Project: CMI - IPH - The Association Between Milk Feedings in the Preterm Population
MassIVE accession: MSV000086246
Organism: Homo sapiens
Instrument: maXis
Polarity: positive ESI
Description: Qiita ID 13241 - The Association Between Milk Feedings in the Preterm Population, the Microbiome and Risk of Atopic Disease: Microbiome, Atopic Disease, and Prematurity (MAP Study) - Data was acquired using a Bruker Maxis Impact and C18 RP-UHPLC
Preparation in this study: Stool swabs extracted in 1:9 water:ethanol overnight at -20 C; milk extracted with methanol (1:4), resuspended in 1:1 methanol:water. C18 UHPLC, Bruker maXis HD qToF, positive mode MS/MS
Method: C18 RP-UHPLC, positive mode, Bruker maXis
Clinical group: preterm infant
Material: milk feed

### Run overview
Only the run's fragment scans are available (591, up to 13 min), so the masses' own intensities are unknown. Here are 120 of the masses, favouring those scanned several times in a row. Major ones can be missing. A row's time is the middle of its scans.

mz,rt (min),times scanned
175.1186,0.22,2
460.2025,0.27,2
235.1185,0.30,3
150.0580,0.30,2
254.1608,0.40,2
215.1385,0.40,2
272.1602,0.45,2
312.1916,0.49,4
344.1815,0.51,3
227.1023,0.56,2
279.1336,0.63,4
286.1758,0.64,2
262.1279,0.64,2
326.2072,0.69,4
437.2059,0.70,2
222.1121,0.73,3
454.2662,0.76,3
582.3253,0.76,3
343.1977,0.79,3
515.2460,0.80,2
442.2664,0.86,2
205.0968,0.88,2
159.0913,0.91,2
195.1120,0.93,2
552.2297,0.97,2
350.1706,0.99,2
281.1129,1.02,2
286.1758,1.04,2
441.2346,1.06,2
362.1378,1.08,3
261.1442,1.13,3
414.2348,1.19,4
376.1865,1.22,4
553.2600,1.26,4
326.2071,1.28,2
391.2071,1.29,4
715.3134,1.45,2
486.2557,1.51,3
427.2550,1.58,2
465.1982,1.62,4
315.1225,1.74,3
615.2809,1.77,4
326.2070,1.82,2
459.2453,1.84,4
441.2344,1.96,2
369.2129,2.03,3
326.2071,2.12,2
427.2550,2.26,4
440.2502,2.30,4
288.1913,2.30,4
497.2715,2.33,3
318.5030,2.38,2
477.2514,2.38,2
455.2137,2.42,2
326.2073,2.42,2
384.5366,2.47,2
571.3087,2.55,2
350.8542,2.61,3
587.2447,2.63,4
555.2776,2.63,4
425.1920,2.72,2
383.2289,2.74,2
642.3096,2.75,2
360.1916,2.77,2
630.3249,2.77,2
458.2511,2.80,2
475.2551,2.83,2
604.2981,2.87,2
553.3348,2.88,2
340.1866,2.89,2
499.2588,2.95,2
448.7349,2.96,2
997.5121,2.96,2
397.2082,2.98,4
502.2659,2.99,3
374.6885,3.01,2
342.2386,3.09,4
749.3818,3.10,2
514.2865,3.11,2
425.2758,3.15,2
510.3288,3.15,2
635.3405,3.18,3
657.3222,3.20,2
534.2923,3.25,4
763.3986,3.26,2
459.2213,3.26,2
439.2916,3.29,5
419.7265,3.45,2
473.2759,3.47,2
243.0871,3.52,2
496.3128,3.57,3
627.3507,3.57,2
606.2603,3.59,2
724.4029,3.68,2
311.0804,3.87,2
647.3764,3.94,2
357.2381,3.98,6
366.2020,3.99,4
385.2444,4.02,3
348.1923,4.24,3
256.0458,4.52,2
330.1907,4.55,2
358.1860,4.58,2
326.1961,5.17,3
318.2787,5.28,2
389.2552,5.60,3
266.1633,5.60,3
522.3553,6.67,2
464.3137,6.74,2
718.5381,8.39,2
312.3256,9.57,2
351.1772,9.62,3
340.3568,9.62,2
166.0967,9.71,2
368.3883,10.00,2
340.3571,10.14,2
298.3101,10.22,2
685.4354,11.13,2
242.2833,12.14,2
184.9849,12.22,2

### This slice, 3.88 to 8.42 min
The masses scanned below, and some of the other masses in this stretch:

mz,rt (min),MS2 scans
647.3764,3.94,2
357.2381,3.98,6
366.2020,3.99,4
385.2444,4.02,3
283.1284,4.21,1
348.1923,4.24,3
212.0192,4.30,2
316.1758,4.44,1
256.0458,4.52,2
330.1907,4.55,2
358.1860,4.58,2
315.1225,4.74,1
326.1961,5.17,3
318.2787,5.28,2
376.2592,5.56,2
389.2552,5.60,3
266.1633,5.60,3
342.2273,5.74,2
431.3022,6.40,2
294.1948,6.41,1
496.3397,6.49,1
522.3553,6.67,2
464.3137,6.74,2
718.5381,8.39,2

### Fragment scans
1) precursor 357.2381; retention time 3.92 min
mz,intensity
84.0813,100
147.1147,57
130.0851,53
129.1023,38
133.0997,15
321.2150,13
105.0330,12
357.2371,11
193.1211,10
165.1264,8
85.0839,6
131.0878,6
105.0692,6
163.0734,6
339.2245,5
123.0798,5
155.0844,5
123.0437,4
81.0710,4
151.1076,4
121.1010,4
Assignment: Likely formula C18H32N2O5 ([M+H]+, ion C18H33N2O5+). Confidence 0.96. Class: Carboxylic acids and derivatives.
Assigned peaks: 84.0813 C5H10N+; 105.0330 C7H5O+; 105.0692 C8H9+; 121.1010 C9H13+; 123.0437 C7H7O2+; 123.0798 C8H11O+; 129.1023 C6H13N2O+; 130.0851 C6H12NO2+; 151.1076 C5H15N2O3+; 155.0844 C12H11+; 165.1264 C11H17O+; 193.1211 C12H17O2+; 357.2371 C18H33N2O5+ (precursor)

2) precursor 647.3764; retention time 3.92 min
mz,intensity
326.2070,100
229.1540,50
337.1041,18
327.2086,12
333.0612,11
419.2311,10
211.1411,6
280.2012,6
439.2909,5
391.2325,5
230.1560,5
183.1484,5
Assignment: Likely formula C32H50N6O8 ([M+H]+, ion C32H51N6O8+). Confidence 0.98. Class: Polypeptides.
Assigned peaks: 183.1484 C10H19N2O+; 229.1540 C11H21N2O3+; 280.2012 C15H26N3O2+; 326.2070 C16H28N3O4+; 333.0612 C17H9N4O4+; 337.1041 C16H13N6O3+; 439.2909 C22H39N4O5+

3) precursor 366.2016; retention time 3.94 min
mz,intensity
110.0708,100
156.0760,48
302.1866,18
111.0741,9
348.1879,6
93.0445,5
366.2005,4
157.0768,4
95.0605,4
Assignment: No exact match. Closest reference: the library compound, CCCCCCCCCC(=O)N=C(Cc1c[nH]cn1)C(=O)O ([M+H]+ 308.1969), shifted by +58.0055 (+C2H2O2). That gives C18H27N3O5 ([M+H]+). Treat the relationship as a lead only.
Assigned peaks: 93.0445 C5H5N2+; 95.0605 C5H7N2+; 110.0708 C5H8N3+; 156.0760 C6H10N3O2+; 366.2005 C18H28N3O5+ (precursor)

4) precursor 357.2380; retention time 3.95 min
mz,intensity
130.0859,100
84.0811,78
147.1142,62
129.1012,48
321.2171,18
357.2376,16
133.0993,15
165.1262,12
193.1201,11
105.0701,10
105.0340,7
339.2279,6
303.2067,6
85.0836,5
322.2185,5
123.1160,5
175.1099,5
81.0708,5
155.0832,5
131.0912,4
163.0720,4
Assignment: Likely formula C18H32N2O5 ([M+H]+, ion C18H33N2O5+). Confidence 0.96. Class: Carboxylic acids and derivatives.
Assigned peaks: 84.0811 C5H10N+; 105.0340 C7H5O+; 105.0701 C8H9+; 123.1160 C9H15+; 129.1012 C6H13N2O+; 130.0859 C6H12NO2+; 165.1262 C11H17O+; 303.2067 C18H27N2O2+ (loss of 3 H2O); 321.2171 C18H29N2O3+ (loss of 2 H2O); 339.2279 C18H31N2O4+ (loss of H2O); 357.2376 C18H33N2O5+ (precursor)

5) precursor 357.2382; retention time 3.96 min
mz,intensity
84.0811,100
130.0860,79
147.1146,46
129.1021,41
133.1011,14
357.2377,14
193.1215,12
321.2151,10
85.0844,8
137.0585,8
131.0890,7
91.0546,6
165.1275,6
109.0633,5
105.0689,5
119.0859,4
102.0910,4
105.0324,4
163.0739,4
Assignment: Likely formula C18H32N2O5 ([M+H]+, ion C18H33N2O5+). Confidence 0.97. Class: Carboxylic acids and derivatives.
Assigned peaks: 84.0811 C5H10N+; 91.0546 C7H7+; 102.0910 C5H12NO+; 105.0324 C7H5O+; 105.0689 C8H9+; 119.0859 C9H11+; 129.1021 C6H13N2O+; 130.0860 C6H12NO2+; 133.1011 C10H13+; 137.0585 C8H9O2+; 165.1275 C11H17O+; 193.1215 C12H17O2+; 357.2377 C18H33N2O5+ (precursor)

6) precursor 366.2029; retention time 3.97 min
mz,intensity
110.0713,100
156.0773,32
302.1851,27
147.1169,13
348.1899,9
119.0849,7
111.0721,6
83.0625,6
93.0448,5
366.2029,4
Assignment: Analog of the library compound (CCCCCCCCCC(=O)N=C(Cc1c[nH]cn1)C(=O)O); mass difference +58.0055, +C2H2O2. Formula C18H27N3O5, [M+H]+. The formula is firmer than the structure.
Assigned peaks: 93.0448 C5H5N2+; 110.0713 C5H8N3+; 156.0773 C6H10N3O2+; 348.1899 C18H26N3O4+ (loss of H2O); 366.2029 C18H28N3O5+ (precursor)

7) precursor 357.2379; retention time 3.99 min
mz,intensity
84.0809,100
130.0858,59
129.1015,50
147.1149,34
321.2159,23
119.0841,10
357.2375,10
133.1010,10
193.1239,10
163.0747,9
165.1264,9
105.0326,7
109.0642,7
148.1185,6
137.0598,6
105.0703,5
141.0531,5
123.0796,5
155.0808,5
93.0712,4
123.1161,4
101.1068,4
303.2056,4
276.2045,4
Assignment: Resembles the [M+H]+ spectrum of FA 10:1 amide of lysine (m/z 299.2329); the precursor differs by +C2H2O2. Likely C18H32N2O5, observed as [M+H]+. The scaffold is a hypothesis.
Assigned peaks: 84.0809 C5H10N+; 101.1068 C5H13N2+; 129.1015 C6H13N2O+; 130.0858 C6H12NO2+; 137.0598 C8H9O2+; 321.2159 C18H29N2O3+ (loss of 2 H2O); 357.2375 C18H33N2O5+ (precursor)

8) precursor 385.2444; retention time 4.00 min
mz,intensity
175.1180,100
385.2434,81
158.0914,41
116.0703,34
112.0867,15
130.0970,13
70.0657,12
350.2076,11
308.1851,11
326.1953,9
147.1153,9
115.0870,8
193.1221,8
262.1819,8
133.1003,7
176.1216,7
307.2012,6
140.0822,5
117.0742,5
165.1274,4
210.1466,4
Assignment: Likely formula C18H32N4O5 ([M+H]+, ion C18H33N4O5+). Confidence 0.98. Class: Carboxylic acids and derivatives.
Assigned peaks: 70.0657 C4H8N+; 112.0867 C5H10N3+; 115.0870 C5H11N2O+; 116.0703 C5H10NO2+; 130.0970 C5H12N3O+; 133.1003 C10H13+; 140.0822 C6H10N3O+; 158.0914 C6H12N3O2+; 165.1274 C11H17O+; 175.1180 C6H15N4O2+; 193.1221 C12H17O2+; 307.2012 C17H27N2O3+ (loss of CH6N2O2); 308.1851 C17H26NO4+ (loss of CH7N3O); 326.1953 C17H28NO5+ (loss of CH5N3); 350.2076 C18H28N3O4+ (loss of H2O + NH3); 385.2434 C18H33N4O5+ (precursor)

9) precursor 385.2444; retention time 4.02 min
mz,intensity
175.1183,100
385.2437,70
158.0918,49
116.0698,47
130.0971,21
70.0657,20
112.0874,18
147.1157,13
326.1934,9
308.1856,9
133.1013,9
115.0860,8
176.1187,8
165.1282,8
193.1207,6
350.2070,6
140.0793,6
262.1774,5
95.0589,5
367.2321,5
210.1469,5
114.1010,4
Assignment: Likely formula C18H32N4O5 ([M+H]+, ion C18H33N4O5+). Confidence 0.98. Class: Carboxylic acids and derivatives.
Assigned peaks: 70.0657 C4H8N+; 112.0874 C5H10N3+; 115.0860 C5H11N2O+; 116.0698 C5H10NO2+; 130.0971 C5H12N3O+; 133.1013 C10H13+; 147.1157 C11H15+; 158.0918 C6H12N3O2+; 175.1183 C6H15N4O2+; 308.1856 C17H26NO4+ (loss of CH7N3O); 350.2070 C18H28N3O4+ (loss of H2O + NH3); 367.2321 C18H31N4O4+ (loss of H2O); 385.2437 C18H33N4O5+ (precursor)

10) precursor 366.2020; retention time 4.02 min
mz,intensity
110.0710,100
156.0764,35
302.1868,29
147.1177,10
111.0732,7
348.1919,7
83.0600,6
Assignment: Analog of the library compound (CCCCCCCCCC(=O)N=C(Cc1c[nH]cn1)C(=O)O); mass difference +58.0055, +C2H2O2. Likely C18H27N3O5, observed as [M+H]+. The formula is firmer than the structure.
Assigned peaks: 83.0600 C4H7N2+; 110.0710 C5H8N3+; 156.0764 C6H10N3O2+; 348.1919 C18H26N3O4+ (loss of H2O)

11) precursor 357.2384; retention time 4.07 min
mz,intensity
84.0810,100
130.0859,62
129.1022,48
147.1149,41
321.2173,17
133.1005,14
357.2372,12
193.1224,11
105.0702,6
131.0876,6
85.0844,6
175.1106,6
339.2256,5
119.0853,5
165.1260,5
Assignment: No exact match. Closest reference: FA 10:1 amide of lysine ([M+H]+ 299.2329), shifted by +58.0055 (+C2H2O2). Ion C18H33N2O5+, neutral C18H32N2O5. The scaffold is a hypothesis.
Assigned peaks: 84.0810 C5H10N+; 129.1022 C6H13N2O+; 130.0859 C6H12NO2+; 193.1224 C12H17O2+; 321.2173 C18H29N2O3+ (loss of 2 H2O); 357.2372 C18H33N2O5+ (precursor)

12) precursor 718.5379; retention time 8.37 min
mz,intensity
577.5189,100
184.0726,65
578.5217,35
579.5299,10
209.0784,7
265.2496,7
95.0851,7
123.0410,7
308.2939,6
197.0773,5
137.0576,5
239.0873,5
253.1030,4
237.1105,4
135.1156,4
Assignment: Precursor ion composition C39H77NO8P+; no structure assigned.
Assigned peaks: 95.0851 C7H11+; 135.1156 C10H15+; 184.0726 C5H15NO4P+; 308.2939 C20H38NO+; 577.5189 C37H69O4+

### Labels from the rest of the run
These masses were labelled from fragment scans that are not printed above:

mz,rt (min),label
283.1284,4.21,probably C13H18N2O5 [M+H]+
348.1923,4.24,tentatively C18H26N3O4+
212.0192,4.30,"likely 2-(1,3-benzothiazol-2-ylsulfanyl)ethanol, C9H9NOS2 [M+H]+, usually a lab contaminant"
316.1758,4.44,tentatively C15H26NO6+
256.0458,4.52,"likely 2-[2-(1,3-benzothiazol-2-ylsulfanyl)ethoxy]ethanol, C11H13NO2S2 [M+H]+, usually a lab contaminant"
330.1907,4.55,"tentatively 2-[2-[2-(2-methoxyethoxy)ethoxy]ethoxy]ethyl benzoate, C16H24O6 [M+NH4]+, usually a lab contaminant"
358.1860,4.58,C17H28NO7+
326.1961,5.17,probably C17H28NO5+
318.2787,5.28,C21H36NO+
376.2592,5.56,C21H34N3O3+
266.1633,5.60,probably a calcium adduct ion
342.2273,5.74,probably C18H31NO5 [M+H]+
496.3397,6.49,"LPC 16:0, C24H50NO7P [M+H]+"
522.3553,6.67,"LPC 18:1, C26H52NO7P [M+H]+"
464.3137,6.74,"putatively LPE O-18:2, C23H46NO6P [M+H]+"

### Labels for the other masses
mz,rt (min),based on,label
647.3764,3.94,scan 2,probably C32H50N6O8 [M+H]+
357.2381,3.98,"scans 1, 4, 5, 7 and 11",probably C18H32N2O5 [M+H]+
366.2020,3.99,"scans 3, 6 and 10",probably C18H27N3O5 [M+H]+
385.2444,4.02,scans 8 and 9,probably C18H32N4O5 [M+H]+
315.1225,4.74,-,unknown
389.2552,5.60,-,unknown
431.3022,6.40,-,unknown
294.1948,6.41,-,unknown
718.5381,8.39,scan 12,C39H77NO8P+